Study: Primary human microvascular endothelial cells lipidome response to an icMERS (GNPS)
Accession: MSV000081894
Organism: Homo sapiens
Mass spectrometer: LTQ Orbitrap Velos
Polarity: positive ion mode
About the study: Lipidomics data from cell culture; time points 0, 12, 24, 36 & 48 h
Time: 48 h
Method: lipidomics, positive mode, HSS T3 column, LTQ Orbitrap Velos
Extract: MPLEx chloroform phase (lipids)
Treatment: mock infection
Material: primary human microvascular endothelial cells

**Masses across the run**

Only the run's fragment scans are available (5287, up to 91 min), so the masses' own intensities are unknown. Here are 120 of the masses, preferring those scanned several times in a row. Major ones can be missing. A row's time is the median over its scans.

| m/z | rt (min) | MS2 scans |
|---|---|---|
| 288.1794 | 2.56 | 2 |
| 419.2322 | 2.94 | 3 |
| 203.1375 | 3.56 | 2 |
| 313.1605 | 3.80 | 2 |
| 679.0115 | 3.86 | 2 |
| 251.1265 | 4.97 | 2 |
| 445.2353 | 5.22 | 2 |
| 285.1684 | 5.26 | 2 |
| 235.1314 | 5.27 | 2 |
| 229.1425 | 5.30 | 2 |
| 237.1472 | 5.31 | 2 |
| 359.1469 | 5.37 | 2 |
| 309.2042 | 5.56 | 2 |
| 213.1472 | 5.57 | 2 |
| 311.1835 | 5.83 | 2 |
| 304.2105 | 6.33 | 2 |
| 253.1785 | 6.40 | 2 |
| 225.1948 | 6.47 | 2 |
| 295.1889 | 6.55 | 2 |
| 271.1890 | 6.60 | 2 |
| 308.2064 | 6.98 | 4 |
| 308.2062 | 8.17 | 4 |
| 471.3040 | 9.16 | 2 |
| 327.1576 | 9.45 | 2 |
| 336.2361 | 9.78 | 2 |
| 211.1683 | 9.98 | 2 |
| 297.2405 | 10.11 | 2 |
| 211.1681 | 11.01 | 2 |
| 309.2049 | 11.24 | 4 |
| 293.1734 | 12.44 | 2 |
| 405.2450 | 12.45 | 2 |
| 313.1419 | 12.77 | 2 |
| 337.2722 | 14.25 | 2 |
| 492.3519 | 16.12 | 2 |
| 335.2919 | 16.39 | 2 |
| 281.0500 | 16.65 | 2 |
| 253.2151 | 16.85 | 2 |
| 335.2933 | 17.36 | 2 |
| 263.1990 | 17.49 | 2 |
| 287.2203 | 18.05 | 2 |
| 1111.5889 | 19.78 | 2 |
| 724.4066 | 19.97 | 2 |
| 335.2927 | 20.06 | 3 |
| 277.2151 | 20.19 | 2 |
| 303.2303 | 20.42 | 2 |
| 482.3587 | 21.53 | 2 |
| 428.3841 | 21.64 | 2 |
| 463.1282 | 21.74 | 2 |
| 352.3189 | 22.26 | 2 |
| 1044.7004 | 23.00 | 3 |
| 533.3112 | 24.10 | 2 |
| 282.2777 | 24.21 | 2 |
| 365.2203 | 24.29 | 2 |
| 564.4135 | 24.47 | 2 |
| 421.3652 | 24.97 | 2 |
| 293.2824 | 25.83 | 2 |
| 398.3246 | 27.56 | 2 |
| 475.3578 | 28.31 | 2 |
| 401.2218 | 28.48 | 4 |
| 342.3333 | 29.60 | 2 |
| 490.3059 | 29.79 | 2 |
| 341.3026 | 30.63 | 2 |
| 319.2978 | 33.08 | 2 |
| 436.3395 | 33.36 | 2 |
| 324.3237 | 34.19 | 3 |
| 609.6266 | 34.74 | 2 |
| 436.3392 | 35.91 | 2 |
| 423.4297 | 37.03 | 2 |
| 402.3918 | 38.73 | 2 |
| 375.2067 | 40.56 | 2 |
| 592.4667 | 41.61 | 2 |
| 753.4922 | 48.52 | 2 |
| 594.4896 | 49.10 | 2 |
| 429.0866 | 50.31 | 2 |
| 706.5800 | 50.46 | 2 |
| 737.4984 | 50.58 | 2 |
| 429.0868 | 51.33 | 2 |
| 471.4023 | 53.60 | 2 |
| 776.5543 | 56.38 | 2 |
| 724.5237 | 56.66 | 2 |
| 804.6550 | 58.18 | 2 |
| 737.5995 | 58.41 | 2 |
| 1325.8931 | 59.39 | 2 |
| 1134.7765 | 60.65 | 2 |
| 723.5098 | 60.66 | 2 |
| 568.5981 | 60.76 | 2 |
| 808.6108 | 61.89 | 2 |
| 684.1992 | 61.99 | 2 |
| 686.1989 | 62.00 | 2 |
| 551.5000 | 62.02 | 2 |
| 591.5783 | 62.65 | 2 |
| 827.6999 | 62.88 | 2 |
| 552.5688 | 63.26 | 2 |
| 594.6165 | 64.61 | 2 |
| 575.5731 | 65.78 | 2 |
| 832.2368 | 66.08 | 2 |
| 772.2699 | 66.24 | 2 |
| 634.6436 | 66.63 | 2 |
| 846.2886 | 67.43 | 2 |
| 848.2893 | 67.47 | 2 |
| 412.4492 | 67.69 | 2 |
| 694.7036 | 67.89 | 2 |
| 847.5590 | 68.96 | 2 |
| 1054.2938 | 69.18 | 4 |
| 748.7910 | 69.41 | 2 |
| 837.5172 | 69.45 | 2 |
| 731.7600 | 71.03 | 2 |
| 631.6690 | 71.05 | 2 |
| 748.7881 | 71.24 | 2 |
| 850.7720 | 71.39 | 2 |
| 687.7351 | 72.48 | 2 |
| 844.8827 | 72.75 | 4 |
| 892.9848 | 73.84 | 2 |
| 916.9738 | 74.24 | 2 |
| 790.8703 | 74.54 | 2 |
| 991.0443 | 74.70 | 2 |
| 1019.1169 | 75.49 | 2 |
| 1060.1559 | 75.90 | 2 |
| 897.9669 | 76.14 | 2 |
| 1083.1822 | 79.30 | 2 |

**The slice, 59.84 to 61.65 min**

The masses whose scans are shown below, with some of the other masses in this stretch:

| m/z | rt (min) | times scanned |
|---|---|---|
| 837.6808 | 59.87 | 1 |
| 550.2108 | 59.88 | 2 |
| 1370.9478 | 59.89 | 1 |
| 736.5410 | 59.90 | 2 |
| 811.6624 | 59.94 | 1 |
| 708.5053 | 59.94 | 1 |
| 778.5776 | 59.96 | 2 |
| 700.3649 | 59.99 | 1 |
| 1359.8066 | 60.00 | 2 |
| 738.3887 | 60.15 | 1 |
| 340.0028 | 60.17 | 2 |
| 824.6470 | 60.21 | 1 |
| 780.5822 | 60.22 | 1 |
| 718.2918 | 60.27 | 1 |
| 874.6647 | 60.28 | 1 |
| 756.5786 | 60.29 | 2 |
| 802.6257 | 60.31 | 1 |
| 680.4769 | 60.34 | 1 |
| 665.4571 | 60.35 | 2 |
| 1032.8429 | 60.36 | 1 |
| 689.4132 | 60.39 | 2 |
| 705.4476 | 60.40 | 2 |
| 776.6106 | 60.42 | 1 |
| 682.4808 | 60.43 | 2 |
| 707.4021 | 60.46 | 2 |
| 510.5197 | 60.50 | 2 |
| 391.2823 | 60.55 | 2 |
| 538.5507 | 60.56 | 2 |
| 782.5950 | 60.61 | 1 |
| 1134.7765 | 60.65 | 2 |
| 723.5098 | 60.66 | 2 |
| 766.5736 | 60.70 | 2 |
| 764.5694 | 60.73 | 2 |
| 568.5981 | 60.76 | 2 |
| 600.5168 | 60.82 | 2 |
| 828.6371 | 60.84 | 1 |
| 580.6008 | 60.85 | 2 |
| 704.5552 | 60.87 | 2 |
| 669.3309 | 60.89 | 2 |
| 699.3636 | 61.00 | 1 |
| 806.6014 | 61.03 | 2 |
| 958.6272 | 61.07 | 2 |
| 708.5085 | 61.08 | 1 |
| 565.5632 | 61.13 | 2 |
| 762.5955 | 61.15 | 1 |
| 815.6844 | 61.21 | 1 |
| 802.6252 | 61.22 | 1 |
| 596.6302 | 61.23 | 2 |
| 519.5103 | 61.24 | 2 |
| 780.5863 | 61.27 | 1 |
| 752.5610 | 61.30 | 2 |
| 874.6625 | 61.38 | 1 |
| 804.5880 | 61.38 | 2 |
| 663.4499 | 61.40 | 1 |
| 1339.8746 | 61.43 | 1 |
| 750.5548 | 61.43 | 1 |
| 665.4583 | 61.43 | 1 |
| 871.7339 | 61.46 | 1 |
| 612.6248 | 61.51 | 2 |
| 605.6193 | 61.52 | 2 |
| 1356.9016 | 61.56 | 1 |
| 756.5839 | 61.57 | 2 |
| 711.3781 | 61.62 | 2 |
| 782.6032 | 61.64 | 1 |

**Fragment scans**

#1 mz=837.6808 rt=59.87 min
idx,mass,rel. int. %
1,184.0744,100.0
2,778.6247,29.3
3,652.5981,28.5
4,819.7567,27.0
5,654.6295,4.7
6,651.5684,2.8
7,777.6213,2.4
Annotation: Likely the lipid SM 44:4;O2 (C49H93N2O6P, [M+H]+). Confidence 0.82.
Assigned peaks:
m/z 652.5981 C44H78NO2+

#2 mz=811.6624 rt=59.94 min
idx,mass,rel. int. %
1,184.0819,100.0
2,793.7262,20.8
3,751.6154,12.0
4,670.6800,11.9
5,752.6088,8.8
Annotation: Tentative composition C47H92N2O6P+. This scan alone may not settle the call.

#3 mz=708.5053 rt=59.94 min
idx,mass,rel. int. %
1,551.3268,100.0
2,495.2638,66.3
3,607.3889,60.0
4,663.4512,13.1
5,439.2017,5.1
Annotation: Tentative formulas, best first: C46H66N3O3+ 0.15.

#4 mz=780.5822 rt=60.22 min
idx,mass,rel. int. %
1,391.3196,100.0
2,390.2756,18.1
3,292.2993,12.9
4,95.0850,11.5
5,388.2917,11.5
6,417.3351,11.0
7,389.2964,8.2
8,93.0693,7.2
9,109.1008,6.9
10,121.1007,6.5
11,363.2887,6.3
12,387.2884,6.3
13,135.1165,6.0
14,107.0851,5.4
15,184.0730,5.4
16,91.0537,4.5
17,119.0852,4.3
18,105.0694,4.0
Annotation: C45H83NO7P+; most likely C45H82NO7P as [M+H]+. No structure assigned. Confidence 0.96. Class: Glycerophospholipids.
Assigned peaks:
m/z 417.3351 C27H45O3+
m/z 391.3196 C25H43O3+
m/z 390.2756 C20H41NO4P+
m/z 387.2884 C25H39O3+
m/z 363.2887 C23H39O3+
m/z 292.2993 C20H38N+
m/z 184.0730 C5H15NO4P+
m/z 135.1165 C10H15+
m/z 121.1007 C9H13+
m/z 119.0852 C9H11+
m/z 109.1008 C8H13+
m/z 107.0851 C8H11+
m/z 105.0694 C8H9+
m/z 95.0850 C7H11+
m/z 93.0693 C7H9+
m/z 91.0537 C7H7+

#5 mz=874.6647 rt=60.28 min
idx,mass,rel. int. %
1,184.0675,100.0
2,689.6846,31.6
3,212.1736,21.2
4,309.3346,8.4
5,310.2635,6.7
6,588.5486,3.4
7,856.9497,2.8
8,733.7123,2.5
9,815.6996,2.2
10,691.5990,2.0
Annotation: Tentative composition C52H93NO7P+. Much of the strong signal is not assigned to this ion.

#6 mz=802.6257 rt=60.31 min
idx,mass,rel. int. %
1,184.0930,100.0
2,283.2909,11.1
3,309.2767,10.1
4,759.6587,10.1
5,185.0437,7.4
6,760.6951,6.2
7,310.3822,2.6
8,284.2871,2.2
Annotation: Tentative composition C45H89NO8P+. This scan alone may not settle the call.

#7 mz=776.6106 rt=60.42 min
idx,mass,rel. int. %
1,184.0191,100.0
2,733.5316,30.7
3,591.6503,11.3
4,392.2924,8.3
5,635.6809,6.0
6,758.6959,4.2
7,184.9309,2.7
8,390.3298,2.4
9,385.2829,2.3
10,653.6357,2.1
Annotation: Tentative composition C43H87NO8P+. This scan alone may not settle the call. Much of the strong signal is not assigned to this ion.

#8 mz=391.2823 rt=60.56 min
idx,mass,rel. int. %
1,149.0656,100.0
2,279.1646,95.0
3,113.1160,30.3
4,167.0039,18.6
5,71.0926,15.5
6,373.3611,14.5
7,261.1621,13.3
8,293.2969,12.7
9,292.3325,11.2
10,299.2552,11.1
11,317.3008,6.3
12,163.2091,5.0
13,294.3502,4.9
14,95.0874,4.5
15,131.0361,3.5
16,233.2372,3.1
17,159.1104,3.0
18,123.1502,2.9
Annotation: Tentative composition C24H39O4+. Much of the strong signal is not assigned to this ion.

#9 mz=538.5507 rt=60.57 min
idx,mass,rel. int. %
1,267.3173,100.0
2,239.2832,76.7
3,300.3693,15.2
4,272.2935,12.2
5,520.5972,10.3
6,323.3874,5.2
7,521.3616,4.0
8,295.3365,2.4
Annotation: The ion is C35H72NO2+. This scan alone may not settle the call. Much of the strong signal is not assigned to this ion.

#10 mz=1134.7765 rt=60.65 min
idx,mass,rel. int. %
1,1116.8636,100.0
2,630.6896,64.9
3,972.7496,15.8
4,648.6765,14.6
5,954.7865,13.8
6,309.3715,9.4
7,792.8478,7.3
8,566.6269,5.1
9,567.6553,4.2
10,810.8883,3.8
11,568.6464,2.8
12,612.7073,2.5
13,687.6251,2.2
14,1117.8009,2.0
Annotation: Tentative composition C60H112NO18+. This scan alone may not settle the call.

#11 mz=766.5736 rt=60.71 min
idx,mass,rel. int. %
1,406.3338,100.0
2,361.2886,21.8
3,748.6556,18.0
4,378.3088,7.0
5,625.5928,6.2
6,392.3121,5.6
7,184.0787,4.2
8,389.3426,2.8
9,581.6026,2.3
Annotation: Tentative composition C44H81NO7P+. This scan alone may not settle the call. Confidence 0.84.
Assigned peaks:
m/z 361.2886 C27H37+

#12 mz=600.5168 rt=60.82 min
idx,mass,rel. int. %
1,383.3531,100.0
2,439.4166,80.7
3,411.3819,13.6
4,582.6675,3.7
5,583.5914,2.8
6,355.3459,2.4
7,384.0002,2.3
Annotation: Tentative composition C35H70NO6+. This scan alone may not settle the call.

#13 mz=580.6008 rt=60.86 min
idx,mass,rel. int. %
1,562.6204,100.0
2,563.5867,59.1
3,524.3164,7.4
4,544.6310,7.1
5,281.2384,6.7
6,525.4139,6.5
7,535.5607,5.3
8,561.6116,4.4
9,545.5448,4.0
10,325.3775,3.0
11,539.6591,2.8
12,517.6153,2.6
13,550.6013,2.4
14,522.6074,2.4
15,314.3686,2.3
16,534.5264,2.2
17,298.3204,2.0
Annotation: Tentative composition C38H78NO2+. This scan alone may not settle the call.

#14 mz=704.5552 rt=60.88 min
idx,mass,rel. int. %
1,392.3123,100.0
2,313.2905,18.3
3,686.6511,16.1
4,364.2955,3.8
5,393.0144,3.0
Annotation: The ion is C39H79NO7P+. This scan alone may not settle the call.

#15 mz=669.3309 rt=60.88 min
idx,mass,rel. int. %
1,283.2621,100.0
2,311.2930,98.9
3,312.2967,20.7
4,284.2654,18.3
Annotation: Tentative formulas, best first: C30H53O16+ 0.43.

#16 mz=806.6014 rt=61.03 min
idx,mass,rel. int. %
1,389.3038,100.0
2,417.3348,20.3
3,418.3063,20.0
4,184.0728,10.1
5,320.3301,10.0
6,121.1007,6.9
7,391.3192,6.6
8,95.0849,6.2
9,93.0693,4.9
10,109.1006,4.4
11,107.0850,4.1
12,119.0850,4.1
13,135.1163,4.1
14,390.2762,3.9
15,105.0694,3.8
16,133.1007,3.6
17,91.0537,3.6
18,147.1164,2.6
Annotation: The ion is C47H85NO7P+. Confidence 0.97. Class: Glycerophospholipids.
Assigned peaks:
m/z 418.3063 C22H45NO4P+
m/z 417.3348 C27H45O3+
m/z 391.3192 C25H43O3+
m/z 389.3038 C25H41O3+
m/z 320.3301 C22H42N+
m/z 184.0728 C5H15NO4P+
m/z 135.1163 C10H15+
m/z 121.1007 C9H13+
m/z 119.0850 C9H11+
m/z 109.1006 C8H13+
m/z 107.0850 C8H11+
m/z 95.0849 C7H11+
m/z 93.0693 C7H9+

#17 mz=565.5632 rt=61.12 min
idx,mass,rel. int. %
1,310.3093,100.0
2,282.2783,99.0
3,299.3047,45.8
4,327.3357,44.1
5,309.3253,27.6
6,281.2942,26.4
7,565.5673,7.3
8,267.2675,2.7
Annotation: [M+H]+ of C36H72N2O2; probably N-[2-(hexadecanoylamino)ethyl]octadecanamide, CCCCCCCCCCCCCCCCCC(=O)NCCNC(=O)CCCCCCCCCCCCCCC or a near isomer. Confidence 0.73. Class: Fatty Acyls.
Assigned peaks:
m/z 565.5673 C36H73N2O2+ precursor
m/z 327.3357 C20H43N2O+
m/z 310.3093 C20H40NO+
m/z 309.3253 C20H41N2+
m/z 299.3047 C18H39N2O+
m/z 282.2783 C18H36NO+
m/z 281.2942 C18H37N2+

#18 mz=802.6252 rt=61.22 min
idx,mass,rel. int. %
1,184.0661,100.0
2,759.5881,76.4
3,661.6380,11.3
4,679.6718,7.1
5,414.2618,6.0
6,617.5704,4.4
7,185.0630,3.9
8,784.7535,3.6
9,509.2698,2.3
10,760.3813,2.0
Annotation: Tentative composition C45H89NO8P+.

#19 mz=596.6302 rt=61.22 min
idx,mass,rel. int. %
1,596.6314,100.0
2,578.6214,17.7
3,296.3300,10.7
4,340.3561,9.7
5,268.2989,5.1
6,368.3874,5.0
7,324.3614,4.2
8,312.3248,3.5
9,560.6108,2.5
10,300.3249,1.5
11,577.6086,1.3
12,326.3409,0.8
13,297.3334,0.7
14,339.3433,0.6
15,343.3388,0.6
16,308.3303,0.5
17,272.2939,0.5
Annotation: C39H82NO2+; most likely C39H81NO2 as [M+H]+. No structure assigned. Confidence 0.84.
Assigned peaks:
m/z 596.6314 C39H82NO2+ precursor
m/z 578.6214 C39H80NO+ loss of H2O
m/z 560.6108 C39H78N+ loss of 2 H2O
m/z 368.3874 C24H50NO+
m/z 340.3561 C22H46NO+
m/z 326.3409 C21H44NO+
m/z 324.3614 C22H46N+
m/z 312.3248 C20H42NO+
m/z 300.3249 C19H42NO+
m/z 296.3300 C20H42N+
m/z 268.2989 C18H38N+

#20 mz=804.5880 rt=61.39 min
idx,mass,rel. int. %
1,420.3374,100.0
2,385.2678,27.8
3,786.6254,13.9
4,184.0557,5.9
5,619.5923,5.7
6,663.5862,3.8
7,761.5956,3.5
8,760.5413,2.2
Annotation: The ion is C47H83NO7P+. Confidence 0.98. Class: Glycerophospholipids. This scan alone may not settle the call.

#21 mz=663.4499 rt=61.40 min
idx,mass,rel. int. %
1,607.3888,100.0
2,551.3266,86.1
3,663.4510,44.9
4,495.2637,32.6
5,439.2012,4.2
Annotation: Likely Tris(2,4-di-tert-butylphenyl)phosphate, CC(C)(C)c1ccc(OP(=O)(Oc2ccc(C(C)(C)C)cc2C(C)(C)C)Oc2ccc(C(C)(C)C)cc2C(C)(C)C)c(C(C)(C)C)c1 (C42H63O4P, [M+H]+). Confidence 0.78. Class: Organic phosphoric acids and derivatives.
Structure candidates for C42H63O4P [M+H]+, most likely first:
0.78 Tris(2,4-di-tert-butylphenyl)phosphate, CC(C)(C)c1ccc(OP(=O)(Oc2ccc(C(C)(C)C)cc2C(C)(C)C)Oc2ccc(C(C)(C)C)cc2C(C)(C)C)c(C(C)(C)C)c1
0.22 something else
Assigned peaks:
m/z 663.4510 C42H64O4P+ precursor
m/z 607.3888 C38H56O4P+ loss of C4H8
m/z 551.3266 C34H48O4P+
m/z 495.2637 C30H40O4P+
m/z 439.2012 C26H32O4P+

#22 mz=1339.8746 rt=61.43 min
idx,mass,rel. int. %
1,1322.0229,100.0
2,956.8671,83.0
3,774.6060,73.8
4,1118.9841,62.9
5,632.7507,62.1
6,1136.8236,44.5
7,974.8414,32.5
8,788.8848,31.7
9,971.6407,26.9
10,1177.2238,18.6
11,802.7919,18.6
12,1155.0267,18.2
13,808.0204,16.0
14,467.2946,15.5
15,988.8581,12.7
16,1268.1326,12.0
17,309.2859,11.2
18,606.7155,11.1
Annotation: Tentative composition C68H127N2O23+. Another ion of the same compound would help confirm this. Much of the strong signal is not assigned to this ion.

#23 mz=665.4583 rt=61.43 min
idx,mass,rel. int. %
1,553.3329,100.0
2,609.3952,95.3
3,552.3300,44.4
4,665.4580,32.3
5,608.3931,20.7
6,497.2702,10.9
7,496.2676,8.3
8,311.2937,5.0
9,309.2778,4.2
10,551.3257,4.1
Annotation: Tentative composition C42H64O4P+. What was isolated is the M+2 isotope of that ion.

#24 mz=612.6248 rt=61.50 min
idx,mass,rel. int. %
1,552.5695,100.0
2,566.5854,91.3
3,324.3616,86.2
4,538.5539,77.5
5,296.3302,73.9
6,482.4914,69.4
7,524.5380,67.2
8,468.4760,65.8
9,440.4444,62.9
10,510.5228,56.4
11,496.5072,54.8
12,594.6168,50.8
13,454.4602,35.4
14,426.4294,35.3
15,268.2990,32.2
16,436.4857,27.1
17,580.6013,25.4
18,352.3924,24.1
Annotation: Neutral losses: H2O to 594.6168, CH4O to 580.6013, C2H6O to 566.5854. Tentative formulas, best first: C39H82NO3+ 0.88. Top candidate: [M+H]+ of C39H81NO3. If C39H82NO3+: fragment formulas: 594.6168 C39H80NO2+, 580.6013 C38H78NO2+, 566.5854 C37H76NO2+, 552.5695 C36H74NO2+, 538.5539 C35H72NO2+, 524.5380 C34H70NO2+, 510.5228 C33H68NO2+, 496.5072 C32H66NO2+, 482.4914 C31H64NO2+, 468.4760 C30H62NO2+, 454.4602 C29H60NO2+, 440.4444 C28H58NO2+, 436.4857 C30H62N+, 426.4294 C27H56NO2+, 352.3924 C24H50N+, 324.3616 C22H46N+, 296.3302 C20H42N+, 268.2990 C18H38N+.

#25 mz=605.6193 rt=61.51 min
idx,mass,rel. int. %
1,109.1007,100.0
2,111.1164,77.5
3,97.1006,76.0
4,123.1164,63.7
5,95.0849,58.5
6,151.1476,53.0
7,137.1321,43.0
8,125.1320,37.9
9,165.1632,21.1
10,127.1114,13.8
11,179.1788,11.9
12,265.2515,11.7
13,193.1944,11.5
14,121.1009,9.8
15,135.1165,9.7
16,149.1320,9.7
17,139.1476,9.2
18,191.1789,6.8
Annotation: C41H81O2+; most likely C41H80O2 as [M+H]+. No structure assigned. Confidence 0.77.
Assigned peaks:
m/z 265.2515 C18H33O+
m/z 193.1944 C14H25+
m/z 191.1789 C14H23+
m/z 179.1788 C13H23+
m/z 165.1632 C12H21+
m/z 151.1476 C11H19+
m/z 149.1320 C11H17+
m/z 139.1476 C10H19+
m/z 137.1321 C10H17+
m/z 135.1165 C10H15+
m/z 127.1114 C8H15O+
m/z 125.1320 C9H17+
m/z 123.1164 C9H15+
m/z 121.1009 C9H13+
m/z 111.1164 C8H15+
m/z 109.1007 C8H13+
m/z 97.1006 C7H13+
m/z 95.0849 C7H11+

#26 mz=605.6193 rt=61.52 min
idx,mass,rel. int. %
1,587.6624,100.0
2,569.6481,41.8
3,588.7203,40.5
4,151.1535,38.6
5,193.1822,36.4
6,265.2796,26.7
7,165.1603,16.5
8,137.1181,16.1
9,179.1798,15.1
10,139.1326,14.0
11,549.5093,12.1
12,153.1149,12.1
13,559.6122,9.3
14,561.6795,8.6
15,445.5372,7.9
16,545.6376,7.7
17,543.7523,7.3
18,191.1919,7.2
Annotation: Tentative composition C41H81O2+. This scan alone may not settle the call. Much of the strong signal is not assigned to this ion.

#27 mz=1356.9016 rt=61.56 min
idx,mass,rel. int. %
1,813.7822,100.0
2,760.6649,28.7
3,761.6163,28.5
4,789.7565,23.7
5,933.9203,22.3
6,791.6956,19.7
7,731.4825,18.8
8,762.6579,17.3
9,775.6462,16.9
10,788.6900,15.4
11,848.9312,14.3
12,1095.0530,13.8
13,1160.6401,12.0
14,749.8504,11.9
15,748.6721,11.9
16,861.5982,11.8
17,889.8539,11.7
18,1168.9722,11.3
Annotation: Tentative composition C68H130N3O23+. Another ion of the same compound would help confirm this. Much of the strong signal is not assigned to this ion.

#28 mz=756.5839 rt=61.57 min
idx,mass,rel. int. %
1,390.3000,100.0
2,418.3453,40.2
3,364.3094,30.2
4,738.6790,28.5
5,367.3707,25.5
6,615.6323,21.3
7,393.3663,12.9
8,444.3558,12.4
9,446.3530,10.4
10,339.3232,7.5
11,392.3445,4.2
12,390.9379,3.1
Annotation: The ion is C43H83NO7P+. This scan alone may not settle the call.

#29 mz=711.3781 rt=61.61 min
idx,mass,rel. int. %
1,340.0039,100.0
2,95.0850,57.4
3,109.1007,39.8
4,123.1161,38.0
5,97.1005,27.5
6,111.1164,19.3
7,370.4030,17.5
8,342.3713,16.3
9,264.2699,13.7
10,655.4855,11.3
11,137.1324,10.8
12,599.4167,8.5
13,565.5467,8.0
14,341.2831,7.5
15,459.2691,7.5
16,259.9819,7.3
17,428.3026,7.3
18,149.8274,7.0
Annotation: Small ions: 137.1324 C10H17+, 123.1161 C9H15+, 111.1164 C8H15+, 109.1007 C8H13+, 97.1005 C7H13+, 95.0850 C7H11+.

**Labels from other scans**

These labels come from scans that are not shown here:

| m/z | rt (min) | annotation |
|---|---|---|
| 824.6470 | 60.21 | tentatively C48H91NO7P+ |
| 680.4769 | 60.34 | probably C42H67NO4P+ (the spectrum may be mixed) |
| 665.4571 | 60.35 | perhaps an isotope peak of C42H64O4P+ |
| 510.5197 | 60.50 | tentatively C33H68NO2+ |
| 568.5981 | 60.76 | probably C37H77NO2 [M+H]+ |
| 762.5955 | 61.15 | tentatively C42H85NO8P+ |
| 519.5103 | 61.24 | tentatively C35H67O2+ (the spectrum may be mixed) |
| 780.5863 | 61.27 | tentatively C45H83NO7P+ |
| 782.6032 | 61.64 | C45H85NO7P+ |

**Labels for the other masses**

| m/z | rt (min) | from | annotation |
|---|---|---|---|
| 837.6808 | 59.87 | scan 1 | likely SM 44:4;O2, C49H93N2O6P [M+H]+ |
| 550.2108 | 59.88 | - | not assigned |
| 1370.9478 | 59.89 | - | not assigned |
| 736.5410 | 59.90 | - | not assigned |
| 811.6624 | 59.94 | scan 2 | tentatively C47H92N2O6P+ |
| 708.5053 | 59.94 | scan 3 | not assigned |
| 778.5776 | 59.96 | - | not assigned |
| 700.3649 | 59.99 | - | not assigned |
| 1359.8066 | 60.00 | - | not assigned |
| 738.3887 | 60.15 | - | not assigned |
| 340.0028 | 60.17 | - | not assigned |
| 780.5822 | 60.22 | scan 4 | probably C45H82NO7P [M+H]+ |
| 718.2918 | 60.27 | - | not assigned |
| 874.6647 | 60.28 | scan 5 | tentatively C52H93NO7P+ (the spectrum may be mixed) |
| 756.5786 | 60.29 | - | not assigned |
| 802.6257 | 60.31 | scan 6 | tentatively C45H89NO8P+ |
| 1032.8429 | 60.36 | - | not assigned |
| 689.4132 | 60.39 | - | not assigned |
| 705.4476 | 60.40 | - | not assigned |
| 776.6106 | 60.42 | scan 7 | tentatively C43H87NO8P+ (the spectrum may be mixed) |
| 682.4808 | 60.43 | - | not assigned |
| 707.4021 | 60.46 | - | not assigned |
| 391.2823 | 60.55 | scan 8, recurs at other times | tentatively C24H39O4+ (the spectrum may be mixed) (perhaps background, or a peak's tail) |
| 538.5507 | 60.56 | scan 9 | probably C35H72NO2+ (the spectrum may be mixed) |
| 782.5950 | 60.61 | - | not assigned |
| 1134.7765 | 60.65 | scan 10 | tentatively C60H112NO18+ |
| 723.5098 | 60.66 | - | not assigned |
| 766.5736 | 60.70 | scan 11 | tentatively C44H81NO7P+ |
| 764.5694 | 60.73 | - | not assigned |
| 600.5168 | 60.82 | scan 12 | tentatively C35H70NO6+ |
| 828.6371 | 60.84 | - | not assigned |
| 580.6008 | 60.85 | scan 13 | tentatively C38H78NO2+ |
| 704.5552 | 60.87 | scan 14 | probably C39H79NO7P+ |
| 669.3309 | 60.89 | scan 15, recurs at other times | not assigned (perhaps background, or a peak's tail) |
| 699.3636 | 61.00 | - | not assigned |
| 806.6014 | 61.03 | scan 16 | C47H85NO7P+ |
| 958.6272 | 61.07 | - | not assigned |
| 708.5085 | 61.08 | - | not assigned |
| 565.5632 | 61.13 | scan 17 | likely N-[2-(hexadecanoylamino)ethyl]octadecanamide or an isomer, C36H72N2O2 [M+H]+, usually a lab contaminant |
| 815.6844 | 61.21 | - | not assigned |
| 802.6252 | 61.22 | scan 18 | tentatively C45H89NO8P+ |
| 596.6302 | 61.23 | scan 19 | probably C39H81NO2 [M+H]+ |
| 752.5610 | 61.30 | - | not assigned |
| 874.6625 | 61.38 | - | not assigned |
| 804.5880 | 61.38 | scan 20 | probably C47H83NO7P+ |
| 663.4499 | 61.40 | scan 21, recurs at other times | likely Tris(2,4-di-tert-butylphenyl)phosphate, C42H63O4P [M+H]+, usually a lab contaminant (perhaps background, or a peak's tail) |
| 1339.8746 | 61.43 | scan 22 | tentatively C68H127N2O23+ (the spectrum may be mixed) |
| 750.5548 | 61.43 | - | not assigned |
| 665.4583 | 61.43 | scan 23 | perhaps an isotope peak of C42H64O4P+ |
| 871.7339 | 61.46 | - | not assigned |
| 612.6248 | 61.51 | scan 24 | not assigned |
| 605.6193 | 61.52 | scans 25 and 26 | probably C41H80O2 [M+H]+ |
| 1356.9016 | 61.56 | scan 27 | tentatively C68H130N3O23+ (the spectrum may be mixed) |
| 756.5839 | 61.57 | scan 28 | probably C43H83NO7P+ |
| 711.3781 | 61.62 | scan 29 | not assigned |